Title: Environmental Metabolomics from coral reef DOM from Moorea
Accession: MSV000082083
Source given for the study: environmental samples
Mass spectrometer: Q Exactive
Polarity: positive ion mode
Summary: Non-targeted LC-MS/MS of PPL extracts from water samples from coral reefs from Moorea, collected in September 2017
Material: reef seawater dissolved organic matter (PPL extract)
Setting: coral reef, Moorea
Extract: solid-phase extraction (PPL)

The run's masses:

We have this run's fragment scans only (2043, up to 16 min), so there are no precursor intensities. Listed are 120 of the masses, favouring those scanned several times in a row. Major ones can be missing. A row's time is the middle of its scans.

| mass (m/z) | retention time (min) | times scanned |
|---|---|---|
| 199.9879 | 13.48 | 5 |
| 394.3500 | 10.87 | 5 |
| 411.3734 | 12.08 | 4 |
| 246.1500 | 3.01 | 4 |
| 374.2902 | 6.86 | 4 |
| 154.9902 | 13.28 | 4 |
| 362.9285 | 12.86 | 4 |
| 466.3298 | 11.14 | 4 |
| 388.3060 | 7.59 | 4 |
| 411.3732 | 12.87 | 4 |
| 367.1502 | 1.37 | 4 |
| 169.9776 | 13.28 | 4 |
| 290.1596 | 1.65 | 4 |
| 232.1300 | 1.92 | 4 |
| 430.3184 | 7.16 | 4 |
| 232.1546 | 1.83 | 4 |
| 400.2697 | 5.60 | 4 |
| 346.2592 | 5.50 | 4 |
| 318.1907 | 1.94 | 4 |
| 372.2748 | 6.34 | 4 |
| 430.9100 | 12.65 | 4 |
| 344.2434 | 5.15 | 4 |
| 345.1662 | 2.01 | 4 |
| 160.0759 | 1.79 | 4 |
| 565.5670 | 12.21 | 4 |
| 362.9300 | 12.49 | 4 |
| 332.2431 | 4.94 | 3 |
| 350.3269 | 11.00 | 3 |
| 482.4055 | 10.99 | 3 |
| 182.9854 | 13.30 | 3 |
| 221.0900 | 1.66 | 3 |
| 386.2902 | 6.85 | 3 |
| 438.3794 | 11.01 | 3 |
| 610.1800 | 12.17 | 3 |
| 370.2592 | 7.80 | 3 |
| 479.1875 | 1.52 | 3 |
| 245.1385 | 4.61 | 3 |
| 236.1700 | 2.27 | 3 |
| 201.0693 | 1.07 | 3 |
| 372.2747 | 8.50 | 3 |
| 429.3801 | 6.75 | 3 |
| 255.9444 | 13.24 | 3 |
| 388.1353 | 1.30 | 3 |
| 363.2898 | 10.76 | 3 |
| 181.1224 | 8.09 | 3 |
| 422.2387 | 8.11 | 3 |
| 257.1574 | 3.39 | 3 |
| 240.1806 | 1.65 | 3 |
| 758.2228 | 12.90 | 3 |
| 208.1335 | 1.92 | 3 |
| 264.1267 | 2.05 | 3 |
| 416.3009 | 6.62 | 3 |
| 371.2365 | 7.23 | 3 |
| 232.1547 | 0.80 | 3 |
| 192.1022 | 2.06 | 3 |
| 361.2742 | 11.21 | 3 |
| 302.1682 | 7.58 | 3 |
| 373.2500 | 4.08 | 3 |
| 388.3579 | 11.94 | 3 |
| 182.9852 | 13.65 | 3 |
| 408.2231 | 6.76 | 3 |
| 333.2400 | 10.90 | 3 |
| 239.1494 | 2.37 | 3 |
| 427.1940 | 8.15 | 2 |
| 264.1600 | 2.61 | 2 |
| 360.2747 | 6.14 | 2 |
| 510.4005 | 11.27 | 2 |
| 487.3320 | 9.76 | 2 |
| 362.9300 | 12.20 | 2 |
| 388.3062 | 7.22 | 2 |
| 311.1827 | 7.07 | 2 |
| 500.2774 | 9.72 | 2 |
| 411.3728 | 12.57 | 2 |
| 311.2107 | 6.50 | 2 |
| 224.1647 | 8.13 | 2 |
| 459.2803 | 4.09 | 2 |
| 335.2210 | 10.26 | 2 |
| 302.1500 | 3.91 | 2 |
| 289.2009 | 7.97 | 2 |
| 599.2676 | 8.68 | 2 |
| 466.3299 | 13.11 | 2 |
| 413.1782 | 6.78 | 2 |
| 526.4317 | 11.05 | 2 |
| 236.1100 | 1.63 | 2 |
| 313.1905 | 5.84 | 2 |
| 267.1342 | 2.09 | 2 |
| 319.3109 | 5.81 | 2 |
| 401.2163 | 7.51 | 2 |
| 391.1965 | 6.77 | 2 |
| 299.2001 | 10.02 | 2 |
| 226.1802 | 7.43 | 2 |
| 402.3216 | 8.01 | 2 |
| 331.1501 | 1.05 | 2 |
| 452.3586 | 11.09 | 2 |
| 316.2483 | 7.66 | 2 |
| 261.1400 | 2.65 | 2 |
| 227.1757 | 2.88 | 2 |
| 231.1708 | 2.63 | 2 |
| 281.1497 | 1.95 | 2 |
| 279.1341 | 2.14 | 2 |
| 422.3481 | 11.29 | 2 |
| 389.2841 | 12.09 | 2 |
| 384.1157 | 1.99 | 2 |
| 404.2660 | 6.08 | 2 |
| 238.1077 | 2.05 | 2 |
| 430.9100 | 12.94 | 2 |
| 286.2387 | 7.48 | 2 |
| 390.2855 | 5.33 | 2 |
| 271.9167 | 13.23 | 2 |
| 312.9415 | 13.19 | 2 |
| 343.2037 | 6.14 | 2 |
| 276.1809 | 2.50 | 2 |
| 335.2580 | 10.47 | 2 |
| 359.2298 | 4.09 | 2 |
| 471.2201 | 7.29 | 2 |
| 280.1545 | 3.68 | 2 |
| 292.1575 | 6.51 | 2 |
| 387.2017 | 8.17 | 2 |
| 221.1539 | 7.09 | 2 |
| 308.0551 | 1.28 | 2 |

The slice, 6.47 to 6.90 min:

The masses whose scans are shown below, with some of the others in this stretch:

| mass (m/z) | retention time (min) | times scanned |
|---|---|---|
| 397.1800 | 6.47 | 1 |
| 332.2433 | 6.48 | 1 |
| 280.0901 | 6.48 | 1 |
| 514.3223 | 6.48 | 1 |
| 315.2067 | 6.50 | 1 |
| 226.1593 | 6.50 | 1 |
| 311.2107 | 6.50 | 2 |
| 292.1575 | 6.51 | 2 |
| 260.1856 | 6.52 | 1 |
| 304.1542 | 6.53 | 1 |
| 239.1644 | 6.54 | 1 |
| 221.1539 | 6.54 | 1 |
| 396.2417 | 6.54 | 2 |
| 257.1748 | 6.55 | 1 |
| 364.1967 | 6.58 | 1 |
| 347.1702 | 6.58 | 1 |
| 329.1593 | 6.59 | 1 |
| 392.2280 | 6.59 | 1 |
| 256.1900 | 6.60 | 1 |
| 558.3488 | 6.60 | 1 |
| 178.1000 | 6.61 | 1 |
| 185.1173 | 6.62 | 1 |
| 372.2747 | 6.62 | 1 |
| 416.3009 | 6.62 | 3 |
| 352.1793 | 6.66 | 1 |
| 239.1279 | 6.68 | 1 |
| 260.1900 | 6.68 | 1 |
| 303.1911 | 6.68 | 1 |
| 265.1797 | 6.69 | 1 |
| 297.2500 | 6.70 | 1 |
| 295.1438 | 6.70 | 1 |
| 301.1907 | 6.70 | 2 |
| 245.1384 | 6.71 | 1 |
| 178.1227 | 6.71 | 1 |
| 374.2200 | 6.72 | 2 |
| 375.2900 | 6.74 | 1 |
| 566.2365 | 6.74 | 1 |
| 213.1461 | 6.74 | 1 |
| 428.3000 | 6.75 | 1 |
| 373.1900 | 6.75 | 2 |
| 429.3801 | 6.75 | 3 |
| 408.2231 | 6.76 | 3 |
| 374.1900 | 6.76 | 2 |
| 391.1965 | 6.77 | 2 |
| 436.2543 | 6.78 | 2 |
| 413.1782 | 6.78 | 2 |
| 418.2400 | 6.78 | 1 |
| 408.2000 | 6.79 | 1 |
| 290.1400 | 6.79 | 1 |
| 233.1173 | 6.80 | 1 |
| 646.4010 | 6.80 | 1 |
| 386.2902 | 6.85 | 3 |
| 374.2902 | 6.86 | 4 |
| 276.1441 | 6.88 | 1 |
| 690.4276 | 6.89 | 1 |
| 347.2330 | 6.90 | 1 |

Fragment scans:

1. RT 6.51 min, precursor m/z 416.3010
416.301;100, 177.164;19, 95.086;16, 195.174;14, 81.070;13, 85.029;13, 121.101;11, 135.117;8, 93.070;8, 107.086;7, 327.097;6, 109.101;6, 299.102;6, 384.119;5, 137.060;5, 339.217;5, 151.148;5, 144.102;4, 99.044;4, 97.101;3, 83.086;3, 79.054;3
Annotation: [M+H]+ of CAR 15:1;O2, C22H41NO6 (rule-based lipid annotation).
Fragment ions: m/z 79.054 C6H7+ | m/z 81.070 C6H9+ | m/z 83.086 C6H11+ | m/z 85.029 C4H5O2+ | m/z 93.070 C7H9+ | m/z 95.086 C7H11+ | m/z 97.101 C7H13+ | m/z 99.044 C5H7O2+ | m/z 107.086 C8H11+ | m/z 109.101 C8H13+ | m/z 121.101 C9H13+ | m/z 135.117 C10H15+ | m/z 137.060 C8H9O2+ | m/z 144.102 C7H14NO2+ | m/z 151.148 C11H19+ | m/z 177.164 C13H21+ | m/z 195.174 C13H23O+ | m/z 339.217 C19H31O5+ | m/z 416.301 precursor

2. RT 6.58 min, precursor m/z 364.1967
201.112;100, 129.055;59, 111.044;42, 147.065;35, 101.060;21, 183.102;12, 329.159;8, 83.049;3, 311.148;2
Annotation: [M+NH4]+ of C16H26O8; best candidate, uncertain: 6-[4-(5-carboxypentanoyloxy)butoxy]-6-oxohexanoic acid, O=C(O)CCCCC(=O)OCCCCOC(=O)CCCCC(=O)O. Confidence 0.63. Likely class: Carboxylic acids and derivatives.
Candidates for C16H26O8 [M+NH4]+, with the chance of each: 0.63 6-[4-(5-carboxypentanoyloxy)butoxy]-6-oxohexanoic acid, O=C(O)CCCCC(=O)OCCCCOC(=O)CCCCC(=O)O | 0.15 6-[3-(5-carboxypentanoyloxy)butoxy]-6-oxohexanoic acid, CC(CCOC(=O)CCCCC(=O)O)OC(=O)CCCCC(=O)O | 0.22 not listed
Fragment ions: m/z 101.060 C5H9O2+ | m/z 111.044 C6H7O2+ | m/z 129.055 C6H9O3+ | m/z 147.065 C6H11O4+ | m/z 183.102 C10H15O3+ | m/z 201.112 C10H17O4+ | m/z 329.159 C16H25O7+ (H2O + NH3 lost)

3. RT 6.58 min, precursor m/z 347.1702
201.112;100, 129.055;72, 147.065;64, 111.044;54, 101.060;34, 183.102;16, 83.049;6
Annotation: Appears at about the same time as scan 2, and the two masses fit one molecule, C16H26O8, as [M+NH4]+ there and [M+H]+ here. That would make the ion C16H27O8+.
Fragment ions: m/z 83.049 C5H7O+ | m/z 101.060 C5H9O2+ | m/z 111.044 C6H7O2+ | m/z 129.055 C6H9O3+ | m/z 147.065 C6H11O4+ | m/z 183.102 C10H15O3+ | m/z 201.112 C10H17O4+

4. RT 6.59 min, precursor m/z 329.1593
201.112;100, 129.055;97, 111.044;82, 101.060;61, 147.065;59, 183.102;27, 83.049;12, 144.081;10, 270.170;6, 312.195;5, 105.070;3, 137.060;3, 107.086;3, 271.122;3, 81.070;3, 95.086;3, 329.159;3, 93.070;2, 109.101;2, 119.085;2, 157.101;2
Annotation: Comes out with scan 2, and together they fit one molecule, C16H26O8, as [M+NH4]+ there and [M+H-H2O]+ here. That would make the ion C16H25O7+.
Candidates for C16H26O8 [M+H-H2O]+, with the chance of each: 0.22 6-[4-(5-carboxypentanoyloxy)butoxy]-6-oxohexanoic acid, O=C(O)CCCCC(=O)OCCCCOC(=O)CCCCC(=O)O | 0.12 6-[3-(5-carboxypentanoyloxy)butoxy]-6-oxohexanoic acid, CC(CCOC(=O)CCCCC(=O)O)OC(=O)CCCCC(=O)O | 0.12 CC(COC(=O)CCCCC(=O)O)COC(=O)CCCCC(=O)O | 0.54 not listed
Fragment ions: m/z 83.049 C5H7O+ | m/z 101.060 C5H9O2+ | m/z 111.044 C6H7O2+ | m/z 129.055 C6H9O3+ | m/z 147.065 C6H11O4+ | m/z 183.102 C10H15O3+ | m/z 201.112 C10H17O4+ | m/z 329.159 precursor

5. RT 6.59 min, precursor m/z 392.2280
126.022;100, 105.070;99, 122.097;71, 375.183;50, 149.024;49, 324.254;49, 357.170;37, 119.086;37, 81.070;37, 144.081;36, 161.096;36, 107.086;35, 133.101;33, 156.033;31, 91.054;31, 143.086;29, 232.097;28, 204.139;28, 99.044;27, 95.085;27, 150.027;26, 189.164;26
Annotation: Ion formula probably C18H34NO8+. Another ion of the same compound would help confirm this. Confidence 0.61.
Fragment ions: m/z 81.070 C6H9+ | m/z 91.054 C7H7+ | m/z 95.085 C7H11+ | m/z 99.044 C5H7O2+ | m/z 105.070 C8H9+ | m/z 107.086 C8H11+ | m/z 119.086 C9H11+ | m/z 133.101 C10H13+ | m/z 143.086 C11H11+ | m/z 149.024 C8H5O3+ | m/z 161.096 C11H13O+ | m/z 189.164 C14H21+ | m/z 204.139 C13H18NO+

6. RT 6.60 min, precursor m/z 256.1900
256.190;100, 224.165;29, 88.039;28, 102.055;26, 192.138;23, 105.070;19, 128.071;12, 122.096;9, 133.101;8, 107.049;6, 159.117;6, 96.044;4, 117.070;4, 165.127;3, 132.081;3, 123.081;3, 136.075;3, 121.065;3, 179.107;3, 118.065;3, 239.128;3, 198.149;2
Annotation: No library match. Tentative formulas, best first: C14H26NO3+ 0.54. Assuming C14H26NO3+: assigned ions: 224.165 C13H22NO2+, 198.149 C11H20NO2+, 192.138 C12H18NO+, 179.107 C11H15O2+, 165.127 C11H17O+, 159.117 C12H15+, 136.075 C8H10NO+, 133.101 C10H13+, 132.081 C9H10N+, 128.071 C6H10NO2+, 123.081 C8H11O+, 122.096 C8H12N+, 121.065 C8H9O+, 118.065 C8H8N+, 117.070 C9H9+, 107.049 C7H7O+, 105.070 C8H9+, 102.055 C4H8NO2+, 96.044 C5H6NO+, 88.039 C3H6NO2+. Losses from the precursor: CH4O to 224.165, C3H9NO2 to 165.127.

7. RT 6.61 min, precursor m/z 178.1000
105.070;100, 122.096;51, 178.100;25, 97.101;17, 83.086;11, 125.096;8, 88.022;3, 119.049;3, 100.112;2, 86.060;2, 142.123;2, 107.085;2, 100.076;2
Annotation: Ion formula probably C8H17ClNO+. This scan alone may not settle the call. Much of the strong signal is not assigned to this ion.

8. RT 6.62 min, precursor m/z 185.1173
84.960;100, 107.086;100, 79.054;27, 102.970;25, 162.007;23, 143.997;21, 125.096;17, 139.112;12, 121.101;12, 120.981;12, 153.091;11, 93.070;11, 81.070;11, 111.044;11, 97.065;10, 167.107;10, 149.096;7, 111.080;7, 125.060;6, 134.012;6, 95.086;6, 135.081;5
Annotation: Composition C10H17O3+; not identified further. Confidence 1.00.
Fragment ions: m/z 79.054 C6H7+ | m/z 81.070 C6H9+ | m/z 93.070 C7H9+ (C3H8O3 lost) | m/z 95.086 C7H11+ (C3H6O3 lost) | m/z 97.065 C6H9O+ (C4H8O2 lost) | m/z 107.086 C8H11+ (C2H6O3 lost) | m/z 111.044 C6H7O2+ (C4H10O lost) | m/z 111.080 C7H11O+ (C3H6O2 lost) | m/z 121.101 C9H13+ (CH2O2 + H2O lost) | m/z 125.060 C7H9O2+ (C3H8O lost) | m/z 125.096 C8H13O+ (C2H4O2 lost) | m/z 135.081 C9H11O+ | m/z 139.112 C9H15O+ (CH2O2 lost) | m/z 149.096 C10H13O+ (2 H2O lost) | m/z 153.091 C9H13O2+ (CH4O lost) | m/z 167.107 C10H15O2+ (H2O lost)

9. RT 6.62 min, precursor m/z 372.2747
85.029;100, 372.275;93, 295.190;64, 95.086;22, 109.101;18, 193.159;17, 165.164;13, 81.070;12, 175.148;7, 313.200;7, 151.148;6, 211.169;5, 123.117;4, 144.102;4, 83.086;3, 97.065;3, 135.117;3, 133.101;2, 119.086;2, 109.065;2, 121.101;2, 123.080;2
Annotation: CAR 13:1;O, C20H37NO5, [M+H]+; acylcarnitine by its class-specific fragments.
Fragment ions: m/z 81.070 C6H9+ | m/z 85.029 C4H5O2+ | m/z 95.086 C7H11+ | m/z 109.101 C8H13+ | m/z 123.117 C9H15+ | m/z 151.148 C11H19+ | m/z 165.164 C12H21+ | m/z 175.148 C13H19+ | m/z 193.159 C13H21O+ | m/z 211.169 C13H23O2+ | m/z 295.190 C17H27O4+ | m/z 313.200 C17H29O5+ (C3H9N lost) | m/z 372.275 precursor

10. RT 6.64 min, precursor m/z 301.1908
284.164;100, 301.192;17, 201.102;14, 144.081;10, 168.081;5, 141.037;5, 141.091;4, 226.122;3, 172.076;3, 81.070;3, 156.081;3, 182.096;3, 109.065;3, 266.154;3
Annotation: Composition C18H25N2O2+; not identified further. Confidence 0.92.
Fragment ions: m/z 144.081 C10H10N+ | m/z 168.081 C12H10N+ | m/z 201.102 C12H13N2O+ | m/z 284.164 C18H22NO2+ (NH3 lost) | m/z 301.192 precursor

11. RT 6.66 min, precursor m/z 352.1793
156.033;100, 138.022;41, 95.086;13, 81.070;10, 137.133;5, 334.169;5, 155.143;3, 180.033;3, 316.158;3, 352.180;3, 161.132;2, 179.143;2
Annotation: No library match. Tentative formulas, best first: C15H30NO6S+ 0.89. Top candidate: [M+H]+ of C15H29NO6S. Assuming C15H30NO6S+: fragments: 334.169 C15H28NO5S+, 156.033 C3H10NO4S+, 138.022 C3H8NO3S+, 137.133 C10H17+, 95.086 C7H11+, 81.070 C6H9+.

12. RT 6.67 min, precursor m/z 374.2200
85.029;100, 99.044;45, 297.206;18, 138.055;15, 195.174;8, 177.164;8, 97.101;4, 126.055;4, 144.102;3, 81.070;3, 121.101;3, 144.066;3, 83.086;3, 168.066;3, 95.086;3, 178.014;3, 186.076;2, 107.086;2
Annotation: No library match. Tentative formulas, best first: C17H33N3O4P+ 0.12. Small ions: 138.055 C7H8NO2+, 99.044 C5H7O2+, 85.029 C4H5O2+.

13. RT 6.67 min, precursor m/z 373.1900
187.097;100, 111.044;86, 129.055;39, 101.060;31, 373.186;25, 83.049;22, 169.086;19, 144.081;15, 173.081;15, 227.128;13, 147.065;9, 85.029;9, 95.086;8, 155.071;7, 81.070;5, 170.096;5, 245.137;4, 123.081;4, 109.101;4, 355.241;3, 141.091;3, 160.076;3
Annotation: The ion at 187.097 would be the monomer if this is a proton-bound dimer. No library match. No formula scored well. Small ions: 170.096 C12H12N+, 155.071 C8H11O3+, 144.081 C10H10N+, 129.055 C6H9O3+, 111.044 C6H7O2+, 101.060 C5H9O2+, 95.086 C7H11+, 85.029 C4H5O2+, 83.049 C5H7O+, 81.070 C6H9+.

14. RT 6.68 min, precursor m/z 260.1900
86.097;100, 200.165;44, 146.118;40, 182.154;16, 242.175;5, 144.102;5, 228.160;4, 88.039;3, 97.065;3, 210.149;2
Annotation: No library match. No formula scored well. Small ions: 86.097 C5H12N+.

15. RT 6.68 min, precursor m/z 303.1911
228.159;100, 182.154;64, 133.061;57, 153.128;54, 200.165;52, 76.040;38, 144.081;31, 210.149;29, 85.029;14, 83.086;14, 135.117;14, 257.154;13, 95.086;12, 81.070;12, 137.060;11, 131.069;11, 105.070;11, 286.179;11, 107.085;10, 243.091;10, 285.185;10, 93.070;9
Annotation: C14H27N2O5+; most likely C14H26N2O5 as [M+H]+. No structure assigned. Confidence 0.93.
Candidates for C14H26N2O5 [M+H]+, with the chance of each: 0.21 CCCCCCCC(O)CC(=O)NCC(=O)NCC(=O)O (in silico) | 0.79 not listed
Fragment ions: m/z 76.040 C2H6NO2+ | m/z 81.070 C6H9+ | m/z 83.086 C6H11+ | m/z 85.029 C4H5O2+ | m/z 93.070 C7H9+ | m/z 95.086 C7H11+ | m/z 105.070 C8H9+ | m/z 107.085 C8H11+ | m/z 133.061 C4H9N2O3+ | m/z 135.117 C10H15+ | m/z 137.060 C8H9O2+ | m/z 144.081 C10H10N+ | m/z 153.128 C10H17O+ | m/z 182.154 C11H20NO+ | m/z 200.165 C11H22NO2+ | m/z 210.149 C12H20NO2+ (C2H7NO3 lost) | m/z 228.159 C12H22NO3+ (C2H5NO2 lost)

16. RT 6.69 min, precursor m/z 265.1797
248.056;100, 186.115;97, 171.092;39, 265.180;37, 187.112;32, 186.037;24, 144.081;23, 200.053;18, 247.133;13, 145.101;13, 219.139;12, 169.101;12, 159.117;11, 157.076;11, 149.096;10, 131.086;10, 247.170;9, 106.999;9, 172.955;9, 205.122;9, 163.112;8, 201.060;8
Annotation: Ion formula probably C16H25O3+. Much of the strong signal is not assigned to this ion.

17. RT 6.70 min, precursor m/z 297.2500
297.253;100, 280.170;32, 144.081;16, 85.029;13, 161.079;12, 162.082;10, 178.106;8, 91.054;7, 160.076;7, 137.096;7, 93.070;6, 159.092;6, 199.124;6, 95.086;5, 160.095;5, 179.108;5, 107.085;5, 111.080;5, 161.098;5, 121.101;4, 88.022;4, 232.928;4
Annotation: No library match. No formula scored well. Small ions: 95.086 C7H11+, 93.070 C7H9+, 91.054 C7H7+, 85.029 C4H5O2+.

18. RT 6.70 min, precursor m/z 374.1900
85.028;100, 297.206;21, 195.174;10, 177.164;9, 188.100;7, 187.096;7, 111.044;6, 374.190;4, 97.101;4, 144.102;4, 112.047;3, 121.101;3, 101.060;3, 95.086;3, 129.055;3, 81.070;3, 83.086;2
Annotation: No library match. No formula scored well. Small ions: 111.044 C6H7O2+, 85.028 C4H5O2+.

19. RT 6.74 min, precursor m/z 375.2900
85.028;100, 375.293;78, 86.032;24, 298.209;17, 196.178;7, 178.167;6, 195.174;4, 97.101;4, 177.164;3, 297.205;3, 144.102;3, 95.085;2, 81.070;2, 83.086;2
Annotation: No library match. Tentative formulas, best first: C24H39O3+ 0.16. Small ions: 85.028 C4H5O2+.

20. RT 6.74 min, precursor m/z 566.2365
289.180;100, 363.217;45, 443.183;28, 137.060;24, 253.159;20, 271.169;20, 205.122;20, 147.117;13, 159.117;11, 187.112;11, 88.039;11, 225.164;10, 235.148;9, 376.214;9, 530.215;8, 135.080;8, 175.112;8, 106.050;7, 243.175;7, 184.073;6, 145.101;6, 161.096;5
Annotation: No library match. Tentative formulas, best first: C24H41NO12P+ 0.74; C29H37NNaO9+ 0.20. Top candidate: [M+H]+ of C24H40NO12P. Assuming C24H41NO12P+: fragments: 530.215 C24H37NO10P+, 443.183 C21H32O8P+, 376.214 C21H30NO5+, 363.217 C21H31O5+, 289.180 C18H25O3+, 271.169 C18H23O2+, 253.159 C18H21O+, 243.175 C17H23O+, 235.148 C18H19+, 225.164 C17H21+, 205.122 C13H17O2+, 187.112 C13H15O+, 184.073 C5H15NO4P+, 175.112 C12H15O+, 161.096 C11H13O+, 159.117 C12H15+, 147.117 C11H15+, 145.101 C11H13+, 137.060 C8H9O2+, 135.080 C9H11O+, 106.050 C3H8NO3+, 88.039 C3H6NO2+.

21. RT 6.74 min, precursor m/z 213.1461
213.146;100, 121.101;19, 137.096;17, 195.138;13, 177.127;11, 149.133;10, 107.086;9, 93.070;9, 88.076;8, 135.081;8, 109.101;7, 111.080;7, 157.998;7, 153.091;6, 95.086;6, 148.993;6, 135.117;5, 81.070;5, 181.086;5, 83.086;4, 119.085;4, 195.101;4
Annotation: Composition C10H22NaO3+; not identified further. Another ion of the same compound would help confirm this.

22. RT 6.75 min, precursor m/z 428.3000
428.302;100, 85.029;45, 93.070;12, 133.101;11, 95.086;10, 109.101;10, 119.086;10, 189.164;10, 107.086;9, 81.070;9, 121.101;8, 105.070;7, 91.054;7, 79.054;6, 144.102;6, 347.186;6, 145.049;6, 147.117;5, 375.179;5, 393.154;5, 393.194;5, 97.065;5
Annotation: CAR 16:2;O2, C23H41NO6, [M+H]+; acylcarnitine by its class-specific fragments.
Fragment ions: m/z 79.054 C6H7+ | m/z 81.070 C6H9+ | m/z 85.029 C4H5O2+ | m/z 91.054 C7H7+ | m/z 93.070 C7H9+ | m/z 95.086 C7H11+ | m/z 97.065 C6H9O+ | m/z 105.070 C8H9+ | m/z 107.086 C8H11+ | m/z 109.101 C8H13+ | m/z 119.086 C9H11+ | m/z 121.101 C9H13+ | m/z 133.101 C10H13+ | m/z 144.102 C7H14NO2+ | m/z 145.049 C6H9O4+ | m/z 147.117 C11H15+ | m/z 189.164 C14H21+ | m/z 428.302 precursor

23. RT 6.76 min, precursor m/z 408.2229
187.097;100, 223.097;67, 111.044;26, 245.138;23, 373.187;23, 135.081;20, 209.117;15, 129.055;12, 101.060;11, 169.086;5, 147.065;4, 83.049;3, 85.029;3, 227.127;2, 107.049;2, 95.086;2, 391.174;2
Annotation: C18H34NO9+; most likely C18H30O9 as [M+NH4]+. No structure assigned. Confidence 0.95. Likely class: Carboxylic acids and derivatives.
Candidates for C18H30O9 [M+NH4]+, with the chance of each: 0.19 CC(COC(=O)CCCCC(=O)O)OCC(C)OC(=O)CCCCC(=O)O | 0.08 CC(COCC(C)OC(=O)CCCCC(=O)O)OC(=O)CCCCC(=O)O (in silico) | 0.73 not listed
Fragment ions: m/z 101.060 C5H9O2+ | m/z 111.044 C6H7O2+ | m/z 129.055 C6H9O3+ | m/z 135.081 C9H11O+ | m/z 169.086 C9H13O3+ | m/z 187.097 C9H15O4+ | m/z 209.117 C12H17O3+ | m/z 223.097 C12H15O4+ | m/z 245.138 C12H21O5+ | m/z 373.187 C18H29O8+ (H2O + NH3 lost)

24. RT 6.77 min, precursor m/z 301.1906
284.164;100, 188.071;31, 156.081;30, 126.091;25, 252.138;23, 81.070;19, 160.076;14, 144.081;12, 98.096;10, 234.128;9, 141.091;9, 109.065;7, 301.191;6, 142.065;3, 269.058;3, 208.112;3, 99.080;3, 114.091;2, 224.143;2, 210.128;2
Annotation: Ion formula probably C18H25N2O2+. Confidence 0.83.
Fragment ions: m/z 81.070 C6H9+ | m/z 98.096 C6H12N+ | m/z 109.065 C7H9O+ | m/z 126.091 C7H12NO+ | m/z 141.091 C8H13O2+ | m/z 144.081 C10H10N+ | m/z 156.081 C11H10N+ | m/z 160.076 C10H10NO+ | m/z 188.071 C11H10NO2+ | m/z 234.128 C17H16N+ | m/z 252.138 C17H18NO+ | m/z 284.164 C18H22NO2+ (NH3 lost) | m/z 301.191 precursor

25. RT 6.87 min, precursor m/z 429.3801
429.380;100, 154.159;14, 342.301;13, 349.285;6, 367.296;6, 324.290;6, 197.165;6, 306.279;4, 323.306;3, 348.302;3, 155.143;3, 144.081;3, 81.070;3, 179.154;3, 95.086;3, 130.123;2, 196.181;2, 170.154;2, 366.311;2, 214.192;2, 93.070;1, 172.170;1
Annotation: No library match. Tentative formulas, best first: C23H49N4O3+ 0.13. Small ions: 172.170 C10H22NO+, 170.154 C10H20NO+, 155.143 C10H19O+, 154.159 C10H20N+, 144.081 C10H10N+, 130.123 C7H16NO+, 95.086 C7H11+, 93.070 C7H9+, 81.070 C6H9+.

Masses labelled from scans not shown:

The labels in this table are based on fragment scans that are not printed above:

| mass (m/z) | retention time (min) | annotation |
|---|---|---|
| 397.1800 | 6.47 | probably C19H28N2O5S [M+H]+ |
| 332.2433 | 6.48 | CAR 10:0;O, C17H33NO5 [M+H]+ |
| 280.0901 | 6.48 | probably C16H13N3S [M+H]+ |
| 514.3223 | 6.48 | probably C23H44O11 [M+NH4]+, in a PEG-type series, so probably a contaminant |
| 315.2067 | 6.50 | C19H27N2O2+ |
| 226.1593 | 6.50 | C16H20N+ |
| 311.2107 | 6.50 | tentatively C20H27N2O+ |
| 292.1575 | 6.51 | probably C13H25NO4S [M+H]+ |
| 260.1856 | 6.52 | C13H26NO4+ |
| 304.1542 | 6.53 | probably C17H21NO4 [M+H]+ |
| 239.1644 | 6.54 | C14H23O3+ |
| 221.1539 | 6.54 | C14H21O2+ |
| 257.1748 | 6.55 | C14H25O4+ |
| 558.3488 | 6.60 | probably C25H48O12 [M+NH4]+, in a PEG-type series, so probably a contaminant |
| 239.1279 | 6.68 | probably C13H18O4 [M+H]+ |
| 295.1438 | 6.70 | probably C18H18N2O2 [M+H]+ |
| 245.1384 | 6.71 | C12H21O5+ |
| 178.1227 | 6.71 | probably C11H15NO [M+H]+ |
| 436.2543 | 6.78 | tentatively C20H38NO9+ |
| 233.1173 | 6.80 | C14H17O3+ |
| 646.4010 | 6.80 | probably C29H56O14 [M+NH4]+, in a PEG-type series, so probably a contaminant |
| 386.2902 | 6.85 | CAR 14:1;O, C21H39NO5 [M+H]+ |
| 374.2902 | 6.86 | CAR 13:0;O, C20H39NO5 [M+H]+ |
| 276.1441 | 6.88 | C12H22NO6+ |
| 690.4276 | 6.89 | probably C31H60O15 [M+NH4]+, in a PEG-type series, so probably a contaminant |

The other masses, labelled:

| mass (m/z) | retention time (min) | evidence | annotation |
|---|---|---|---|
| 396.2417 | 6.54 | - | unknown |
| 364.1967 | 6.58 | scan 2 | tentatively 6-[4-(5-carboxypentanoyloxy)butoxy]-6-oxohexanoic acid, C16H26O8 [M+NH4]+, usually a lab contaminant |
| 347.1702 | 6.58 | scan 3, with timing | probably [M+H]+ of the molecule that gives 364.1967 (C16H26O8), usually a lab contaminant |
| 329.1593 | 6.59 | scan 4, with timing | probably [M+H-H2O]+ of the molecule that gives 364.1967 (C16H26O8), usually a lab contaminant |
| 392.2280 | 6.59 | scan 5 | tentatively C18H34NO8+ |
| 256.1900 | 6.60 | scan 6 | unknown |
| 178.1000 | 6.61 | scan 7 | tentatively C8H17ClNO+ (the spectrum may be mixed) |
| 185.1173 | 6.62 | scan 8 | C10H17O3+ |
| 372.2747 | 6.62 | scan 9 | CAR 13:1;O, C20H37NO5 [M+H]+ |
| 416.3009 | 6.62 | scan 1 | CAR 15:1;O2, C22H41NO6 [M+H]+ |
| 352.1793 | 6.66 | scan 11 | unknown |
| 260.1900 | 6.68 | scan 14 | unknown |
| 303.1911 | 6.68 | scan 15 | probably C14H26N2O5 [M+H]+ |
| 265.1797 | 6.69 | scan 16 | tentatively C16H25O3+ (the spectrum may be mixed) |
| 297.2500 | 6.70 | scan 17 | unknown |
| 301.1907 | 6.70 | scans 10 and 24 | C18H25N2O2+ |
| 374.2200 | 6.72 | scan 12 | unknown |
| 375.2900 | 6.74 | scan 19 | unknown |
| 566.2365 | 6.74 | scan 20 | unknown |
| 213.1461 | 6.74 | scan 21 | probably C10H22NaO3+ |
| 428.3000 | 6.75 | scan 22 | CAR 16:2;O2, C23H41NO6 [M+H]+ |
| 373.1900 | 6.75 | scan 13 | unknown |
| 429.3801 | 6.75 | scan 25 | unknown |
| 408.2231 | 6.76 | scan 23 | probably C18H30O9 [M+NH4]+ |
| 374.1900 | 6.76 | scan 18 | unknown |
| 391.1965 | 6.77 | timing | probably [M+H]+ of the molecule that gives 408.2231 (C18H30O9) |
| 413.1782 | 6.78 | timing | probably [M+Na]+ of the molecule that gives 408.2231 (C18H30O9) |
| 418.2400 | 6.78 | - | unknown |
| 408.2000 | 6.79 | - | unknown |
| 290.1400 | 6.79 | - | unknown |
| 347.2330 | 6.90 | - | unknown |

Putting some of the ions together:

- At 6.58 min, 3 masses probably come from one molecule, tentatively 6-[4-(5-carboxypentanoyloxy)butoxy]-6-oxohexanoic acid (C16H26O8), usually a lab contaminant: 364.1967 [M+NH4]+, 347.1702 [M+H]+ and 329.1593 [M+H-H2O]+.
- At 6.76 min, 3 masses probably come from one molecule, C18H30O9: 408.2231 [M+NH4]+, 391.1965 [M+H]+ and 413.1782 [M+Na]+.